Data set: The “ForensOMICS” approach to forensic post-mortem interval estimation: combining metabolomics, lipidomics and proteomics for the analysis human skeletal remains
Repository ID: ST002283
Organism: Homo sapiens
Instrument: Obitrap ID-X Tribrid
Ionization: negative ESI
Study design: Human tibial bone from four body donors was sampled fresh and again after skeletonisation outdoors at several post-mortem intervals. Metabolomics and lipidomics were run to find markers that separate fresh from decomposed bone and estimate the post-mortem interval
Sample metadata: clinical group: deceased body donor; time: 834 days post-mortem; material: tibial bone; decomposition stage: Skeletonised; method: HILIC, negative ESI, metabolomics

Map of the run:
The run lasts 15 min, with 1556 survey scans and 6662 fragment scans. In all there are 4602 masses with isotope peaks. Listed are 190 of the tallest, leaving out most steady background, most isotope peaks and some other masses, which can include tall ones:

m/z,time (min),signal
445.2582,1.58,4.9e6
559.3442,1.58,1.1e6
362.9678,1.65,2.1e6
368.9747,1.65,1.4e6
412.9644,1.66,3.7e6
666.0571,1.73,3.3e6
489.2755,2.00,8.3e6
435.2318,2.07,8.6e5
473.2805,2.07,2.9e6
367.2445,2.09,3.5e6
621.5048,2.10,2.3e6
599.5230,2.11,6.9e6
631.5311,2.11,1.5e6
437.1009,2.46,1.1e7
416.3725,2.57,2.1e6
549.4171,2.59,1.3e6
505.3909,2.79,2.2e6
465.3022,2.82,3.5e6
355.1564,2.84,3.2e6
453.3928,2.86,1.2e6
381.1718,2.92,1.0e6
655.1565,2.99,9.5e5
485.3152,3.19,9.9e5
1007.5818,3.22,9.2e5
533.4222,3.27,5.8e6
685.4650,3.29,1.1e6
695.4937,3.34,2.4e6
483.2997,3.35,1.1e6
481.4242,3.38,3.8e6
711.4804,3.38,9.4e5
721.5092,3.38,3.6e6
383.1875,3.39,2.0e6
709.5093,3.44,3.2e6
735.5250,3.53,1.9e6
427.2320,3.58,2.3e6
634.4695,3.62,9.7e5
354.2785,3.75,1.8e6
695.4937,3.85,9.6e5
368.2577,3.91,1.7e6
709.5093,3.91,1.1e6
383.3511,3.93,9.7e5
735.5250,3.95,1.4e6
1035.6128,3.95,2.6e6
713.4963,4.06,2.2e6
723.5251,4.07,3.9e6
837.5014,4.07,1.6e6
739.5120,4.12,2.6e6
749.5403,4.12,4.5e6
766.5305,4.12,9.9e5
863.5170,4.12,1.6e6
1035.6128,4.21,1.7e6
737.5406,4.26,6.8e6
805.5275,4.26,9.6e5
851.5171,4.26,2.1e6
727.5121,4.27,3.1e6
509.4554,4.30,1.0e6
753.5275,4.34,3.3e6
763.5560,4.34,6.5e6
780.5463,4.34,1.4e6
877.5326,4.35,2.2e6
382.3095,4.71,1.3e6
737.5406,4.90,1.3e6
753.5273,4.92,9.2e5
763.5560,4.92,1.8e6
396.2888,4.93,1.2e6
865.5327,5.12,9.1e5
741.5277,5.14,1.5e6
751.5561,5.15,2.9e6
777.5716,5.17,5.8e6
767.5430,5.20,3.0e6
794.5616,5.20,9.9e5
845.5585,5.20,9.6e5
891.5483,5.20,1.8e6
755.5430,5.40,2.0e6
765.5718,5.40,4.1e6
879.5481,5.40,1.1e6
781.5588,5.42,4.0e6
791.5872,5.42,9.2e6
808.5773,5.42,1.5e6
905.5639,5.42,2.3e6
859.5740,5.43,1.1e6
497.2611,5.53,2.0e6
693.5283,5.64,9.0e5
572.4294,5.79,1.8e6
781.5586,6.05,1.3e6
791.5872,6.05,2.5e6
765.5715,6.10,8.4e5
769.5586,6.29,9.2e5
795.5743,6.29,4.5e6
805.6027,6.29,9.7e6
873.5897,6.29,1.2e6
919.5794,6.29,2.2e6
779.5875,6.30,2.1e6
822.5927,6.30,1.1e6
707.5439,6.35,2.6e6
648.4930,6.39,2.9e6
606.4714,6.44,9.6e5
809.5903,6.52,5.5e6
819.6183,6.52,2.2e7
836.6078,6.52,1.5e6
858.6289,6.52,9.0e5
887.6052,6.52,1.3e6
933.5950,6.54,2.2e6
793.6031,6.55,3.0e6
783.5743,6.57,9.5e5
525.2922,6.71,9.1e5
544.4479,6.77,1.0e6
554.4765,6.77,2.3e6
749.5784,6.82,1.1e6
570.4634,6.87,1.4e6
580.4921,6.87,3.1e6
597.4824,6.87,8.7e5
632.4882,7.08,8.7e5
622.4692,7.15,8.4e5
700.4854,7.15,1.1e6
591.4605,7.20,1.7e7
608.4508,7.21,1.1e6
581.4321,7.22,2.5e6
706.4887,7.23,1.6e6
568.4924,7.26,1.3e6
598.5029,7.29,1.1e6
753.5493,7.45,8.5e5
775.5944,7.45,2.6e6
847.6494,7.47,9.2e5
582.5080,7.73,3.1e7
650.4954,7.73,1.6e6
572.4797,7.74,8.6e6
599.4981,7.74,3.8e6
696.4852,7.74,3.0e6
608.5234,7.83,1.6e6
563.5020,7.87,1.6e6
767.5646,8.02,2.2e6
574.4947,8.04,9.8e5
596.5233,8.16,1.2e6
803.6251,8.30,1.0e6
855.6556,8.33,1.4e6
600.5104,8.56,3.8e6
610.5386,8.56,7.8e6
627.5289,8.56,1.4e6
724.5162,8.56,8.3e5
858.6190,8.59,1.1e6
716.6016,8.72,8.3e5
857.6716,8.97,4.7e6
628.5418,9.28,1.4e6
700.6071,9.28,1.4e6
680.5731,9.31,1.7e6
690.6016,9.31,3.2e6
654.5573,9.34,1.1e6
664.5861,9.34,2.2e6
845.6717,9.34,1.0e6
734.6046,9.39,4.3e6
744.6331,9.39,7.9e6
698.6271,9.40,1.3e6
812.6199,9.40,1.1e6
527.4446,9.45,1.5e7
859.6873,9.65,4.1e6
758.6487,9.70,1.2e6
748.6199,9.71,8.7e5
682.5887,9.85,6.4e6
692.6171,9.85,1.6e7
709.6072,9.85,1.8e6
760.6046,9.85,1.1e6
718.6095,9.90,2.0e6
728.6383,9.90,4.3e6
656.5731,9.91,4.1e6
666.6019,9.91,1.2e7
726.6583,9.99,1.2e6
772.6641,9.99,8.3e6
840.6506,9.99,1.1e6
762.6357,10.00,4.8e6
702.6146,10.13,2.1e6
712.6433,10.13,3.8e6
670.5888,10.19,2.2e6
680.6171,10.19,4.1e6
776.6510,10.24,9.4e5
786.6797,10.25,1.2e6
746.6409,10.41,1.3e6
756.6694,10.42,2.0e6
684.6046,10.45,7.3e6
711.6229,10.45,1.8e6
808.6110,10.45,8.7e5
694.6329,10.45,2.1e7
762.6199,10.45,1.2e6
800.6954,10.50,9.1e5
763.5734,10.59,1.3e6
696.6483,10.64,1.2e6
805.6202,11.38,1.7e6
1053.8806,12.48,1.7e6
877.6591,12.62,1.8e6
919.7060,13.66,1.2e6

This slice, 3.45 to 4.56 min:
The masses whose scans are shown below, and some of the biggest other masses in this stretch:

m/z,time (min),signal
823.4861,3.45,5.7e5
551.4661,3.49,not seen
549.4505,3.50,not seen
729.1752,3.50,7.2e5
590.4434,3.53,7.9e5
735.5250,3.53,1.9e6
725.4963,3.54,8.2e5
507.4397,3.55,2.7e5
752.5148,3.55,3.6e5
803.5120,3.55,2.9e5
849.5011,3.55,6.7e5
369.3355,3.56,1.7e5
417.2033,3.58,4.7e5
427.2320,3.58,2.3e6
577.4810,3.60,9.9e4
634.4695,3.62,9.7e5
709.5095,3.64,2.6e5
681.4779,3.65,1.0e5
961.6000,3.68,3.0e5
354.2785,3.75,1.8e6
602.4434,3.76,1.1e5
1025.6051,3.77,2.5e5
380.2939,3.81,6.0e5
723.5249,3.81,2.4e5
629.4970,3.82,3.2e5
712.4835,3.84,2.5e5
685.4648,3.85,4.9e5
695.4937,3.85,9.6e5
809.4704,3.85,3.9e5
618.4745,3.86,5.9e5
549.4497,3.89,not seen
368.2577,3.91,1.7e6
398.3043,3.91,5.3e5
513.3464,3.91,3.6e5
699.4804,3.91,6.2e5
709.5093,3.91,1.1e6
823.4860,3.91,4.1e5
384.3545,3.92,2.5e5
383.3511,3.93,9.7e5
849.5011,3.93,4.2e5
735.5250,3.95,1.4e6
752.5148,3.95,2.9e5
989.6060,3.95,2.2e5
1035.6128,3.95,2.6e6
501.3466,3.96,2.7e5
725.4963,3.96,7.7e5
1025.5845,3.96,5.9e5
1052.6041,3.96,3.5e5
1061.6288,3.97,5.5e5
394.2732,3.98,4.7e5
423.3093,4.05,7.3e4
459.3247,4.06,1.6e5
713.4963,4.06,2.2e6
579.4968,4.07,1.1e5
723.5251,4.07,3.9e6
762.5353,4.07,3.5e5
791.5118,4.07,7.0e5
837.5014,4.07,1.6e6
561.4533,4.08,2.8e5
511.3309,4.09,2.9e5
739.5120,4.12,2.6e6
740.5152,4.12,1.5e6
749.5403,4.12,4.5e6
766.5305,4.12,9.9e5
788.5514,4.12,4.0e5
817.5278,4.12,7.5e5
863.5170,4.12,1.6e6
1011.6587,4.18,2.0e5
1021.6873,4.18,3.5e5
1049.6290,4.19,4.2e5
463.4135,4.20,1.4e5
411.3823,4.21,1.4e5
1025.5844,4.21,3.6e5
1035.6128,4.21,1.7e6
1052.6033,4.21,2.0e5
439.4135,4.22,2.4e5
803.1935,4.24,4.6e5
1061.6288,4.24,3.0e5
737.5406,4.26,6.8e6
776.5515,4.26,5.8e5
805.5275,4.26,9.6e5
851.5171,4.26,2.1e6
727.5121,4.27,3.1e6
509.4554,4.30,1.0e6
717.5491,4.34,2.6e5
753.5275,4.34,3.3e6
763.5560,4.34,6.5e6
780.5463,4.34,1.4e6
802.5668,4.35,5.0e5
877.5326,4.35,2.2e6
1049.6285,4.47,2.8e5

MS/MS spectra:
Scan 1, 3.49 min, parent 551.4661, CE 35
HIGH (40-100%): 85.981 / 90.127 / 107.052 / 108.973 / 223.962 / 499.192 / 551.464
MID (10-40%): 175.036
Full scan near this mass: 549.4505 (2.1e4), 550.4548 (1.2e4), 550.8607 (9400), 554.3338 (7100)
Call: Ion formula probably C34H63O5-. A better scan would help confirm this. Some main peaks are unassigned, so the spectrum may be mixed.

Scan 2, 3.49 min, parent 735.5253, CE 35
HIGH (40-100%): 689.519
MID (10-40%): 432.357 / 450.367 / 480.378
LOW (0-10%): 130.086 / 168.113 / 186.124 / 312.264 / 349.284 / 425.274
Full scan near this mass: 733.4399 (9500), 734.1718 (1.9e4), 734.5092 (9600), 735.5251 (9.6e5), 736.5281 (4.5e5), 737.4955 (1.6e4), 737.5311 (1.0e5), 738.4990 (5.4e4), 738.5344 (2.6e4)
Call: Ion formula probably C40H71N4O8-. Confidence 0.67.
Peak assignments: 689.519 C39H69N4O6- (CH2O2 lost) | 450.367 C26H48N3O3- | 432.357 C26H46N3O2- | 425.274 C21H37N4O5- | 186.124 C8H16N3O2- | 168.113 C8H14N3O- | 130.086 C6H12NO2-

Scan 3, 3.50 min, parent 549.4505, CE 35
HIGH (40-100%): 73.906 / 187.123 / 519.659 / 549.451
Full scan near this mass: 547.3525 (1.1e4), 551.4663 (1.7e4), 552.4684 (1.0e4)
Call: The ion is C34H61O5-. A better scan would help confirm this. Some main peaks are unassigned, so the spectrum may be mixed.

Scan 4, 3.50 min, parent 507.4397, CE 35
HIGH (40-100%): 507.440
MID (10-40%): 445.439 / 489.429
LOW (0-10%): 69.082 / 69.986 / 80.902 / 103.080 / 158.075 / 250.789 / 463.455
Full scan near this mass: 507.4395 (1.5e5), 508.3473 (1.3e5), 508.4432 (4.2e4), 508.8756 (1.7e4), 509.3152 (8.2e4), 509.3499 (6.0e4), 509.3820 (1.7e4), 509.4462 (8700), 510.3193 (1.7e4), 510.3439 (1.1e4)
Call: The ion is C32H59O4-. A better scan would help confirm this. Confidence 0.94.
Peak assignments: 507.440 precursor | 489.429 C32H57O3- (H2O lost) | 445.439 C31H57O- (CH2O3 lost)

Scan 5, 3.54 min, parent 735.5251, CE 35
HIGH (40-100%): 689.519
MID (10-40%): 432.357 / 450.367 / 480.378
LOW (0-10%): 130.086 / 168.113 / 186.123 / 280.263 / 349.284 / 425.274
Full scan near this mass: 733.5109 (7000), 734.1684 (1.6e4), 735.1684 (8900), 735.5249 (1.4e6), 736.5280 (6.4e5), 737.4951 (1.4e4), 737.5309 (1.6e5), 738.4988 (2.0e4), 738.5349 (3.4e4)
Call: Ion formula probably C40H71N4O8-. Confidence 0.67.
Peak assignments: 689.519 C39H69N4O6- (CH2O2 lost) | 450.367 C26H48N3O3- | 432.357 C26H46N3O2- | 425.274 C21H37N4O5- | 186.123 C8H16N3O2- | 168.113 C8H14N3O- | 130.086 C6H12NO2-

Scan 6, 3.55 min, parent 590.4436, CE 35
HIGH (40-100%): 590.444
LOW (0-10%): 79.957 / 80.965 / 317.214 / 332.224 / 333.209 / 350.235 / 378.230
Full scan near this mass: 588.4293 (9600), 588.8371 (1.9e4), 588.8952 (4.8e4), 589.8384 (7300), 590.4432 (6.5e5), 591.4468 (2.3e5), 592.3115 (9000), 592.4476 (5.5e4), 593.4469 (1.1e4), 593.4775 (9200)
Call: Ion C32H64NO6S-, likely [M-H]- of C32H65NO6S; structure open. Confidence 0.98. Likely class: Fatty Acyls.
Peak assignments: 590.444 precursor | 378.230 C18H36NO5S- | 350.235 C17H36NO4S- | 333.209 C17H33O4S- | 332.224 C17H34NO3S- | 317.214 C17H33O3S- | 80.965 HO3S-
Structure candidates for C32H65NO6S [M-H]-, most likely first: CC(C)CCCCCCCCCCCC(O)C(CS(=O)(=O)O)NC(=O)C(O)CCCCCCCCCCC(C)C, p=0.44 | CCCCCCCCCCCCCCC(O)C(CS(=O)(=O)O)NC(=O)C(O)CCCCCCCCCCCCC, p=0.23 | not listed, p=0.33

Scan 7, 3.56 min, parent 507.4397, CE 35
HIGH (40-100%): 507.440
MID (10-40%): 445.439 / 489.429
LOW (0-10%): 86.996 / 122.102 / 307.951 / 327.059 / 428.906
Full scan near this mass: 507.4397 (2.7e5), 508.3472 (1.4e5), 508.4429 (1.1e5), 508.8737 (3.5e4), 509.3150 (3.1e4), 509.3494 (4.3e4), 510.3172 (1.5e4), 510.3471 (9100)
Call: Ion formula probably C32H59O4-. Confidence 0.80.
Peak assignments: 507.440 precursor | 489.429 C32H57O3- (H2O lost) | 445.439 C31H57O- (CH2O3 lost)

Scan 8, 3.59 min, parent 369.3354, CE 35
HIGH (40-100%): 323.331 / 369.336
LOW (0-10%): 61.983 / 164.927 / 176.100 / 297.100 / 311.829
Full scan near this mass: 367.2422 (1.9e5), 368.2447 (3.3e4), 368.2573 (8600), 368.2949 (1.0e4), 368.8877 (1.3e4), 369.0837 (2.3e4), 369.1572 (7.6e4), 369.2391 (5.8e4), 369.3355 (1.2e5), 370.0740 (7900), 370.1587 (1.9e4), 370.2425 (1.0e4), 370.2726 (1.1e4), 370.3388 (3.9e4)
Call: Ion formula probably C23H45O3-. Confidence 0.72. The spectrum may be mixed.
Peak assignments: 369.336 precursor | 323.331 C22H43O- (CH2O2 lost)

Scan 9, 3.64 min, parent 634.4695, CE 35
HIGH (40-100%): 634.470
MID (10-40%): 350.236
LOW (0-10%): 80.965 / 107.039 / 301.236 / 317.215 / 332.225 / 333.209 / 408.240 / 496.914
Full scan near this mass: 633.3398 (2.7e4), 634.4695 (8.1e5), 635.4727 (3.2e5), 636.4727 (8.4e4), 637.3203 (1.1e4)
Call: Ion formula probably C34H68NO7S-. Confidence 0.65. Likely class: Fatty Acyls.
Peak assignments: 634.470 precursor | 408.240 C19H38NO6S- | 350.236 C17H36NO4S- | 301.236 C17H33O4-

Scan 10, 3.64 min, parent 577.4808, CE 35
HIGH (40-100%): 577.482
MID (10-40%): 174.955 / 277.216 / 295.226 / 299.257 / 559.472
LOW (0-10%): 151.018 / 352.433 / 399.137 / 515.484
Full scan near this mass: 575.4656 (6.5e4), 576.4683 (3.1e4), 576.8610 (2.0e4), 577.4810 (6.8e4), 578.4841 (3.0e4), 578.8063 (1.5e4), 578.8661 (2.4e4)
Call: Ion formula probably C36H65O5-. Confidence 0.68.
Peak assignments: 577.482 precursor | 559.472 C36H63O4- (H2O lost) | 515.484 C35H63O2- (CH2O3 lost) | 299.257 C18H35O3- | 295.226 C18H31O3- | 277.216 C18H29O2-

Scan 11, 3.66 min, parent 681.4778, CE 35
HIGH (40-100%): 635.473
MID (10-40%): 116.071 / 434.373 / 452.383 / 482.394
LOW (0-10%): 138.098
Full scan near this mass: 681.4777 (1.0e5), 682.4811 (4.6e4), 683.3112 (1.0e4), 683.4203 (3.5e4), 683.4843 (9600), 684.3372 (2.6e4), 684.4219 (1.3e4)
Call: Precursor loses CH2O2 to 635.473. No formula scored well. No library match.

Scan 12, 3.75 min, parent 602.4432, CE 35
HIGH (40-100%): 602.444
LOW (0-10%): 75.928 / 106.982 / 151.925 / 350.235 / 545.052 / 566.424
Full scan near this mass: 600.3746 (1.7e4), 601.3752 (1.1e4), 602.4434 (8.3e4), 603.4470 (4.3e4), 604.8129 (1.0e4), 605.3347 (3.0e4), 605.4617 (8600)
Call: Tentatively CCCCCCCCC=CCCCCC(O)C(=O)NC(CS(=O)(=O)O)C(O)CCCCCCCCCCCCCC or a related isomer (C33H65NO6S, [M-H]-). Confidence 0.55. Likely class: Fatty Acyls. A better scan would help confirm this.
Peak assignments: 602.444 precursor | 566.424 C33H60NO4S- (2 H2O lost) | 350.235 C17H36NO4S- | 106.982 C2H3O3S-
Structure candidates for C33H65NO6S [M-H]-, most likely first: CCCCCCCCC=CCCCCC(O)C(=O)NC(CS(=O)(=O)O)C(O)CCCCCCCCCCCCCC, p=0.25 | not listed, p=0.75

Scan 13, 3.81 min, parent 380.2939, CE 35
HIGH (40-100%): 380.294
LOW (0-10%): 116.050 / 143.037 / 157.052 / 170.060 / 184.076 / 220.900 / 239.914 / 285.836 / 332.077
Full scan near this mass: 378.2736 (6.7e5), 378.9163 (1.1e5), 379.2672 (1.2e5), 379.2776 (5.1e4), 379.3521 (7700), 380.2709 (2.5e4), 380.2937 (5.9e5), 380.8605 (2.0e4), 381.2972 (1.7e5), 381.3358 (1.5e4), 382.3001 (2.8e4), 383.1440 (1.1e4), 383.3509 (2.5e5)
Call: Tentative formulas, best first: C26H38NO- 0.79. Top candidate: [M-H]- of C26H39NO. Assuming C26H38NO-: fragments: 184.076 C12H10NO-, 170.060 C11H8NO-, 116.050 C8H6N-. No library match.

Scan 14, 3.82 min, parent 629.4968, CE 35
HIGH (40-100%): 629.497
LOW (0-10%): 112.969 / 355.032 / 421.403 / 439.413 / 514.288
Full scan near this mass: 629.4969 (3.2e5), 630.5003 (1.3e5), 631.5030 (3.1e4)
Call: Tentative formulas, best first: C40H69O3S- 0.54. Top candidate: [M-H]- of C40H70O3S. Assuming C40H69O3S-: assigned ions: 439.413 C28H55O3-, 421.403 C28H53O2-, 112.969 C4HO2S-. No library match.

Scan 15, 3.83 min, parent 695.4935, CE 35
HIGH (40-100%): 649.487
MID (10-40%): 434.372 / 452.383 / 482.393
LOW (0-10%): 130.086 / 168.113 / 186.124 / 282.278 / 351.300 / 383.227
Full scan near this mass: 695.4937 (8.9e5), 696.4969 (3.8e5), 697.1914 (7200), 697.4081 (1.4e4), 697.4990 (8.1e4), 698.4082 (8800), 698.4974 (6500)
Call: Ion formula probably C37H67N4O8-. Confidence 0.62.
Peak assignments: 649.487 C36H65N4O6- (CH2O2 lost) | 482.393 C27H52N3O4- | 452.383 C26H50N3O3- | 434.372 C26H48N3O2- | 383.227 C18H31N4O5- | 282.278 C18H36NO- | 186.124 C8H16N3O2- | 168.113 C8H14N3O- | 130.086 C6H12NO2-

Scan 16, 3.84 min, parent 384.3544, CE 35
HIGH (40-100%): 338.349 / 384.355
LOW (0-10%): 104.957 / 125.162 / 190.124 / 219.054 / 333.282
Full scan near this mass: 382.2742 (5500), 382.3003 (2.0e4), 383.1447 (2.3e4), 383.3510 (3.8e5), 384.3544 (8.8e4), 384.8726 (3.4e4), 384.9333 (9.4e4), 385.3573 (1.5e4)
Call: The ion is C24H47O3-. The selected precursor is its M+1 isotope peak. The spectrum may be mixed.

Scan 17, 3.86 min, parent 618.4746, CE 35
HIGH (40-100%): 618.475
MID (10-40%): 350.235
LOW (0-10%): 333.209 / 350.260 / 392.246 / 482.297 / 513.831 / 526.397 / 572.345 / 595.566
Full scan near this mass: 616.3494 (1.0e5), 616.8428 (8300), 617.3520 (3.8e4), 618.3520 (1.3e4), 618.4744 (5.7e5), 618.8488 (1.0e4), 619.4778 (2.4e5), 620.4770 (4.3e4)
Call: Ion formula probably C34H68NO6S-. Confidence 0.76. Likely class: Fatty Acyls. A better scan would help confirm this.
Peak assignments: 618.475 precursor | 392.246 C19H38NO5S- | 350.235 C17H36NO4S- | 333.209 C17H33O4S-

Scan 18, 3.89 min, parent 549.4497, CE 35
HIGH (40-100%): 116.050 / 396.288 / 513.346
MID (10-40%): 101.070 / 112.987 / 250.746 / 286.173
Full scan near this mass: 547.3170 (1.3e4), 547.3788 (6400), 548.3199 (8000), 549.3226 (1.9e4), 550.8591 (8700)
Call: The ion is C34H61O5-. A better scan would help confirm this. Some main peaks are unassigned, so the spectrum may be mixed.

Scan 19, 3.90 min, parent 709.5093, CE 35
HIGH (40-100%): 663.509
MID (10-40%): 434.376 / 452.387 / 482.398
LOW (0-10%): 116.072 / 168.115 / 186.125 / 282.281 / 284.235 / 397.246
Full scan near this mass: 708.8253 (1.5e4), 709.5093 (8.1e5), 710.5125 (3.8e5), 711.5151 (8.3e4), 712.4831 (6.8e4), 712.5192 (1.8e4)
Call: Tentative formulas, best first: C38H69N4O8- 0.11. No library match.

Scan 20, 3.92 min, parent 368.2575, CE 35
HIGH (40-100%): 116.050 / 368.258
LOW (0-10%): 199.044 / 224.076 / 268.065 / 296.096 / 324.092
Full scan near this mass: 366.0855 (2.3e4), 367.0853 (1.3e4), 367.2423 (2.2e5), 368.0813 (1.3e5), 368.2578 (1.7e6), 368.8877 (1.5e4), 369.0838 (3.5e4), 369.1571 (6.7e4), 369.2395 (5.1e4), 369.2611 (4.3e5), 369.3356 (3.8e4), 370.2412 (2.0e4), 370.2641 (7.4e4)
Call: Ion formula probably C24H34NO2-. Confidence 0.54.
Peak assignments: 368.258 precursor | 116.050 C8H6N-

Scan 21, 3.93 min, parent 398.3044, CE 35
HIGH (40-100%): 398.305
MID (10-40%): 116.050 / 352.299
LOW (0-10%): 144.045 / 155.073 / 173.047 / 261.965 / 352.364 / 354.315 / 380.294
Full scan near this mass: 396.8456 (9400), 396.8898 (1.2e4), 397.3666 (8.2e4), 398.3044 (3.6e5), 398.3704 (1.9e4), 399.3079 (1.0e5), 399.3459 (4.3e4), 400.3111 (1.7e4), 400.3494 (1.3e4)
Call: Ion formula probably C26H40NO2-. Confidence 0.65.
Peak assignments: 398.305 precursor | 380.294 C26H38NO- (H2O lost) | 354.315 C25H40N- (CO2 lost) | 352.299 C25H38N- (CH2O2 lost) | 144.045 C9H6NO- | 116.050 C8H6N-

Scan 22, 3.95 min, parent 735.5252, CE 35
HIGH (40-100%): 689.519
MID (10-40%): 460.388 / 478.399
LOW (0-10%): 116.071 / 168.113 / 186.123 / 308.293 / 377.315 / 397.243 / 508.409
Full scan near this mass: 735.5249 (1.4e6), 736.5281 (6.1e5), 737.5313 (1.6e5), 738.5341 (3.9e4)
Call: Precursor loses CH2O2 to 689.519. Tentative formulas, best first: C40H71N4O8- 0.20. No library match.

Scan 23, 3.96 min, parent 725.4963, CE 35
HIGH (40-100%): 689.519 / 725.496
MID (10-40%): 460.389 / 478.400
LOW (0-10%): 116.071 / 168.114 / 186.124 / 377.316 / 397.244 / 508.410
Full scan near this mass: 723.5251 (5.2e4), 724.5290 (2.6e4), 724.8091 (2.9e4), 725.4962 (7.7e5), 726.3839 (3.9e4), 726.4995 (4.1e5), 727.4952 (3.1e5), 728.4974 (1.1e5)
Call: Precursor loses HCl to 689.519. No formula scored well. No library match.

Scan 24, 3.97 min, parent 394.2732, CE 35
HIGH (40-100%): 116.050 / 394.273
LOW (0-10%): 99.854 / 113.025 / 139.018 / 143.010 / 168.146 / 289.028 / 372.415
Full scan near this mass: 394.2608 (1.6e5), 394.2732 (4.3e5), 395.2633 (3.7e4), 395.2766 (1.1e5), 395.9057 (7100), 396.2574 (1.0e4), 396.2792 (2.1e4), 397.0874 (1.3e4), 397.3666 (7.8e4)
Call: Tentative formulas, best first: C19H41NO5P- 0.60; C21H36N3O4- 0.08. Top candidate: [M-H]- of C19H42NO5P. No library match.

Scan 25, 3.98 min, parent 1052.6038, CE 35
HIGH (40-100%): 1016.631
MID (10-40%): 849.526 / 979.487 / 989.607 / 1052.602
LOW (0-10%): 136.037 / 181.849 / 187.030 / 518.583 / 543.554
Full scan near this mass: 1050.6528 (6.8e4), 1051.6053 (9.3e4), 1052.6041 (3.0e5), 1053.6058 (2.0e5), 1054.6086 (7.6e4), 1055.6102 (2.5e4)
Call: Precursor loses HCl to 1016.631, C8H13NO5 to 849.526. No formula scored well. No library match.

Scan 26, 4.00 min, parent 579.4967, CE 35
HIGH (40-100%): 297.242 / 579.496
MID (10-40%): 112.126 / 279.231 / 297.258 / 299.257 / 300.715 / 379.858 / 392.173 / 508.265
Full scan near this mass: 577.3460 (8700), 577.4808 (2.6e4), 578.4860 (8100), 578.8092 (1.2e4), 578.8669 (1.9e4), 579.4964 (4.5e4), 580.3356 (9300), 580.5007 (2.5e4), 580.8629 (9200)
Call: Ion formula probably C36H67O5-. Confidence 0.79. Likely class: Fatty Acyls.
Peak assignments: 579.496 precursor | 299.257 C18H35O3- | 297.258 C22H33- | 297.242 C18H33O3- | 279.231 C18H31O2-
Structure candidates for C36H68O5 [M-H]-, most likely first: 10-[(E)-17-carboxyheptadec-6-en-9-yl]oxyoctadecanoic acid, CCCCCC=CCC(CCCCCCCCC(=O)O)OC(CCCCCCCC)CCCCCCCCC(=O)O, p=0.13 | 12-[(Z,12R)-12-hydroxyoctadec-9-enoyl]oxyoctadecanoic acid, CCCCCCC(O)CC=CCCCCCCCC(=O)OC(CCCCCC)CCCCCCCCCCC(=O)O, p=0.08 | 18-[(12R)-12-hydroxyoctadec-9-enoyl]oxyoctadecanoic acid, CCCCCCC(O)CC=CCCCCCCCC(=O)OCCCCCCCCCCCCCCCCCC(=O)O, p=0.04 | 12-(12-hydroxyoctadecanoyloxy)octadec-9-enoic acid, CCCCCCC(O)CCCCCCCCCCC(=O)OC(CC=CCCCCCCCC(=O)O)CCCCCC, p=0.03 | not listed, p=0.72

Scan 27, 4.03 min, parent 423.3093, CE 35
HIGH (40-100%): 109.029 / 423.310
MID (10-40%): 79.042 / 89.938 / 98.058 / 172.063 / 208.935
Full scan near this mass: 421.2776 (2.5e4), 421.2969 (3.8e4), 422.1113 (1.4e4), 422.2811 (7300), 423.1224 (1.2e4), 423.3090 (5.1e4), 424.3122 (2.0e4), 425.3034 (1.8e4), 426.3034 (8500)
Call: Ion formula probably C25H43O5-. A better scan would help confirm this. Confidence 0.70.
Peak assignments: 423.310 precursor | 109.029 C6H5O2-

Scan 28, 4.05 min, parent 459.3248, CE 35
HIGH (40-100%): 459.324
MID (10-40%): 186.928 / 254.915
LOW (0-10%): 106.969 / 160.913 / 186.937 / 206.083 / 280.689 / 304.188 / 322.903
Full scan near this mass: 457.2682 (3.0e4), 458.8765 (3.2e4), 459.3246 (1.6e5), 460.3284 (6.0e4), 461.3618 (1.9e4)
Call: Ion formula probably C32H43O2-. Another ion of the same compound would help confirm this.

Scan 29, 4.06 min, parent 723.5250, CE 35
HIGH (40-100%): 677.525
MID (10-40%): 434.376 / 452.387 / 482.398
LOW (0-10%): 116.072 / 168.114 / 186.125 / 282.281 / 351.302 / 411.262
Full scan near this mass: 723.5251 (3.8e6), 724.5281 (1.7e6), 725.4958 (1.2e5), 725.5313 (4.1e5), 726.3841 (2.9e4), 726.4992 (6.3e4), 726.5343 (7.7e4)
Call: Ion formula probably C39H71N4O8-. Confidence 0.61.
Peak assignments: 677.525 C38H69N4O6- (CH2O2 lost) | 434.376 C26H48N3O2- | 411.262 C20H35N4O5- | 186.125 C8H16N3O2- | 168.114 C8H14N3O-

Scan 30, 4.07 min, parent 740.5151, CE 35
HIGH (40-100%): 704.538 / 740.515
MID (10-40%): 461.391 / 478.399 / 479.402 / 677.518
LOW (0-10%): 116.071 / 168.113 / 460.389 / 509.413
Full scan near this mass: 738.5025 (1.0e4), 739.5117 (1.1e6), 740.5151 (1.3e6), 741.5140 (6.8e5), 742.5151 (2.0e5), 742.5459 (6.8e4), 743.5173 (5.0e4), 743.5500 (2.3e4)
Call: Precursor loses HCl to 704.538. No formula scored well. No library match.

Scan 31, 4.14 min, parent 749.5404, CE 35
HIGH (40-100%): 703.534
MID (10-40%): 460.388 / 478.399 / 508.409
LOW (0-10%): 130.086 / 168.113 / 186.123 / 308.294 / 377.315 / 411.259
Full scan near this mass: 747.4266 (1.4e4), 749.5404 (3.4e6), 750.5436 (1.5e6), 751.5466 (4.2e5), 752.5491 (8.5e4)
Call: Ion formula probably C41H73N4O8-. Confidence 0.55.
Peak assignments: 703.534 C40H71N4O6- (CH2O2 lost) | 478.399 C28H52N3O3- | 460.388 C28H50N3O2- | 411.259 C20H35N4O5- | 186.123 C8H16N3O2- | 168.113 C8H14N3O-

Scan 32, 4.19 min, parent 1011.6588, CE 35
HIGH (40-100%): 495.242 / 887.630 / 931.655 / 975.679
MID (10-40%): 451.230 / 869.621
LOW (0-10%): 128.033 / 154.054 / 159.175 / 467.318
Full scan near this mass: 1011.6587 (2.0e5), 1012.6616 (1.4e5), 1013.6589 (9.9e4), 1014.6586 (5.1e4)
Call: Precursor loses HCl to 975.679. No formula scored well. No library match.

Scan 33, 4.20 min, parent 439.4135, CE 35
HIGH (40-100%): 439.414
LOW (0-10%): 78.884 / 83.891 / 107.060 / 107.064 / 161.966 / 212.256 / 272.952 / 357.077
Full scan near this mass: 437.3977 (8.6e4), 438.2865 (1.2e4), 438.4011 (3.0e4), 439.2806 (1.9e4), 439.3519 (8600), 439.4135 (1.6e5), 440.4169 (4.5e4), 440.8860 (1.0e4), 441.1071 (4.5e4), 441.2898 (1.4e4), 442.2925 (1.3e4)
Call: The ion is C28H55O3-. A better scan would help confirm this.

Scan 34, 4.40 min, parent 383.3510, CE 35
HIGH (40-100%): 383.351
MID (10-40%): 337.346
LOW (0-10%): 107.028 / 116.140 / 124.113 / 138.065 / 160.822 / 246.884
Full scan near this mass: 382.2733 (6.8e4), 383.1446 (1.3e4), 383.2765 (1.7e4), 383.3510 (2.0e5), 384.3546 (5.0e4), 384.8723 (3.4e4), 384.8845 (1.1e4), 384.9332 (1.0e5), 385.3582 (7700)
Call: Ion formula probably C24H47O3-. Confidence 0.65.
Peak assignments: 383.351 precursor | 337.346 C23H45O- (CH2O2 lost)

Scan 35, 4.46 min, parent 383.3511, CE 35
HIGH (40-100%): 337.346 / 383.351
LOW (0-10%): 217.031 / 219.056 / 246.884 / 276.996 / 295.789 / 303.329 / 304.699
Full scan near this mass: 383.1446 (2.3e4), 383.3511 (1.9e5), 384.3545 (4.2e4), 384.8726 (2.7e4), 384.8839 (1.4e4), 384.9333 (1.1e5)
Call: Ion formula probably C24H47O3-. Confidence 0.65.
Peak assignments: 383.351 precursor | 337.346 C23H45O- (CH2O2 lost)

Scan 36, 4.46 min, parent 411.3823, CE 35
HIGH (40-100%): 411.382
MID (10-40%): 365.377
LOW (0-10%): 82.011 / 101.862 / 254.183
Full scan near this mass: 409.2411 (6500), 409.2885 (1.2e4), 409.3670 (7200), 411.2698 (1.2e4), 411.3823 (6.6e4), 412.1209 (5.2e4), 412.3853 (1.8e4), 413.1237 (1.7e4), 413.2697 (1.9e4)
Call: Ion formula probably C26H51O3-. Confidence 0.89. Likely class: Fatty Acyls.
Peak assignments: 411.382 precursor | 365.377 C25H49O- (CH2O2 lost)

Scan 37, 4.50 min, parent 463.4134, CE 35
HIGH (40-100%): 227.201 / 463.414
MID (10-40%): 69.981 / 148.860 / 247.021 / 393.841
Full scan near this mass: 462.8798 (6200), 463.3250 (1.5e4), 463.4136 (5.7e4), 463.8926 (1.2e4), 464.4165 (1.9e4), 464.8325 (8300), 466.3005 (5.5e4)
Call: Tentative formulas, best first: C30H55O3- 0.15. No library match.

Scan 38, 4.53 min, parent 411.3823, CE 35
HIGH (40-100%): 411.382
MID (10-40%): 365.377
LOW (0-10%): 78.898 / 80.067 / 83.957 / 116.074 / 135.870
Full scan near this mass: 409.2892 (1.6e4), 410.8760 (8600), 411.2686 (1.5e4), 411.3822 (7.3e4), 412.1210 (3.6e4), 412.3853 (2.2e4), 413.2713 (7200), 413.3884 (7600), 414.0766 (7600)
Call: Ion formula probably C26H51O3-. Confidence 0.59.
Peak assignments: 411.382 precursor | 365.377 C25H49O- (CH2O2 lost)

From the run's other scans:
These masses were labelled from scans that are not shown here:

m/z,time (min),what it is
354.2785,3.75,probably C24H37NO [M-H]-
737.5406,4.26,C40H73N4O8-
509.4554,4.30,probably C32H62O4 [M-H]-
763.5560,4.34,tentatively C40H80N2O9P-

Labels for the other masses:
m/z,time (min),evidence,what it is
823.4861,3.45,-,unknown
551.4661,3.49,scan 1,"tentatively C34H63O5- (the spectrum may be mixed) (not in the survey scan, so doubtful)"
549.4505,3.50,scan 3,"probably C34H61O5- (the spectrum may be mixed) (not in the survey scan, so doubtful)"
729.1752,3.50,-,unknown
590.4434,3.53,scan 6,probably C32H65NO6S [M-H]-
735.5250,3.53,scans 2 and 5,"tentatively C40H71N4O8-, which with 725.4963, 752.5148 and 803.5120 fits [M+HCOO]- of C39H70N4O6"
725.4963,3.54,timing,probably [M+Cl]- of the molecule that gives 735.5250 (tentatively C39H70N4O6)
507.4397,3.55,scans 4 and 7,probably C32H59O4-
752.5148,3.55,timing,probably [M+NO3]- of the molecule that gives 735.5250 (tentatively C39H70N4O6)
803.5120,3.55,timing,probably [M+HCOO+HCOONa]- of the molecule that gives 735.5250 (tentatively C39H70N4O6)
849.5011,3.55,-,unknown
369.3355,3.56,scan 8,tentatively C23H45O3- (the spectrum may be mixed)
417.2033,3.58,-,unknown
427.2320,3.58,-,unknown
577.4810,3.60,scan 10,tentatively C36H65O5-
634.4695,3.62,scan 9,tentatively C34H68NO7S-
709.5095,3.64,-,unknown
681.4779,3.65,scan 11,unknown
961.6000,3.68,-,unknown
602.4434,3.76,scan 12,"tentatively CCCCCCCCC=CCCCCC(O)C(=O)NC(CS(=O)(=O)O)C(O)CCCCCCCCCCCCCC or an isomer, C33H65NO6S [M-H]-"
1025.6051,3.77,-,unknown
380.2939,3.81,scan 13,unknown
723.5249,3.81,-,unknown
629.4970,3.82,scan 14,unknown
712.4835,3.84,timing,probably [M+NO3]- of the molecule that gives 695.4937 (tentatively C36H66N4O6)
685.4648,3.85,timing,probably [M+Cl]- of the molecule that gives 695.4937 (tentatively C36H66N4O6)
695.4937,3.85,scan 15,"tentatively C37H67N4O8-, which with 685.4648 and 712.4835 fits [M+HCOO]- of C36H66N4O6"
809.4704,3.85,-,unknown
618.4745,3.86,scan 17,tentatively C34H68NO6S-
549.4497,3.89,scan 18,"probably C34H61O5- (the spectrum may be mixed) (not in the survey scan, so doubtful)"
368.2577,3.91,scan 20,tentatively C24H34NO2-
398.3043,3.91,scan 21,tentatively C26H40NO2-
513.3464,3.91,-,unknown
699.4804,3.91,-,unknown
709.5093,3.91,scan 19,unknown
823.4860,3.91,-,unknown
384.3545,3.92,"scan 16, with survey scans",probably an isotope peak of 383.3511
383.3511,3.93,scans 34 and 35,tentatively C24H47O3-
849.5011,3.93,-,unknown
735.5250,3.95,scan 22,unknown
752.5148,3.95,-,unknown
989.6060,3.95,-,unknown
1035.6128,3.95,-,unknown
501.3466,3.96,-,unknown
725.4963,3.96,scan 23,unknown
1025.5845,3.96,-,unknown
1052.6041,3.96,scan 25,unknown
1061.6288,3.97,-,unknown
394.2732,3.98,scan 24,unknown
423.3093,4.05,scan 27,tentatively C25H43O5-
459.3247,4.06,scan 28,tentatively C32H43O2-
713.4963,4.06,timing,probably [M+Cl]- of the molecule that gives 723.5251 (tentatively C38H70N4O6)
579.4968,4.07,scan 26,tentatively C36H67O5-
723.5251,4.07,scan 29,"tentatively C39H71N4O8-, which with 713.4963 and 791.5118 fits [M+HCOO]- of C38H70N4O6"
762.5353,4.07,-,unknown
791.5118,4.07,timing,probably [M+HCOO+HCOONa]- of the molecule that gives 723.5251 (tentatively C38H70N4O6)
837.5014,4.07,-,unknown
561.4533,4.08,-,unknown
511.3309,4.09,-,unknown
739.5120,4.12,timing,probably [M+Cl]- of the molecule that gives 749.5403 (tentatively C40H72N4O6)
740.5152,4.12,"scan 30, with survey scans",probably an isotope peak of 739.5120
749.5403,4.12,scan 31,"tentatively C41H73N4O8-, which with 739.5120, 766.5305 and 817.5278 fits [M+HCOO]- of C40H72N4O6"
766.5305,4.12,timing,probably [M+NO3]- of the molecule that gives 749.5403 (tentatively C40H72N4O6)
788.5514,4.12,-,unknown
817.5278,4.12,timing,probably [M+HCOO+HCOONa]- of the molecule that gives 749.5403 (tentatively C40H72N4O6)
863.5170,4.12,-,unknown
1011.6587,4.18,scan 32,unknown
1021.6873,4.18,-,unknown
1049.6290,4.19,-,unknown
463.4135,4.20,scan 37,unknown
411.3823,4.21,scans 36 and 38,tentatively C26H51O3-
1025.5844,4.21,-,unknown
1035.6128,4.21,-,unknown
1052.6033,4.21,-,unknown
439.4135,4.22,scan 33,probably C28H55O3-
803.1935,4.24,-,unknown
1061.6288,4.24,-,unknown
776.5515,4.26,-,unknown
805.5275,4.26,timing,probably [M+HCOO+HCOONa]- of the molecule that gives 737.5406 (C39H72N4O6)
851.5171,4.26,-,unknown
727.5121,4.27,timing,probably [M+Cl]- of the molecule that gives 737.5406 (C39H72N4O6)
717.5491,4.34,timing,probably [M-H]- of the molecule that gives 763.5560 (tentatively C39H79N2O7P)
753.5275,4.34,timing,probably [M+Cl]- of the molecule that gives 763.5560 (tentatively C39H79N2O7P)
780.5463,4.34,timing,probably [M+NO3]- of the molecule that gives 763.5560 (tentatively C39H79N2O7P)
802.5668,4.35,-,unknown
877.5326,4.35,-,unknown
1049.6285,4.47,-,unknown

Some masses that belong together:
- At 3.53 min, 4 masses probably come from one molecule, C39H70N4O6: 735.5250 [M+HCOO]-, 725.4963 [M+Cl]-, 752.5148 [M+NO3]- and 803.5120 [M+HCOO+HCOONa]-.
- At 3.85 min, 3 masses probably come from one molecule, C36H66N4O6: 695.4937 [M+HCOO]-, 685.4648 [M+Cl]- and 712.4835 [M+NO3]-.
- At 4.07 min, 3 masses probably come from one molecule, C38H70N4O6: 723.5251 [M+HCOO]-, 713.4963 [M+Cl]- and 791.5118 [M+HCOO+HCOONa]-.
- At 4.12 min, 4 masses probably come from one molecule, C40H72N4O6: 749.5403 [M+HCOO]-, 739.5120 [M+Cl]-, 766.5305 [M+NO3]- and 817.5278 [M+HCOO+HCOONa]-.
- At 4.26 min, 3 masses probably come from one molecule, C39H72N4O6: 737.5406 [M+HCOO]-, 727.5121 [M+Cl]- and 805.5275 [M+HCOO+HCOONa]-.
- At 4.34 min, 4 masses probably come from one molecule, C39H79N2O7P: 763.5560 [M+HCOO]-, 717.5491 [M-H]-, 753.5275 [M+Cl]- and 780.5463 [M+NO3]-.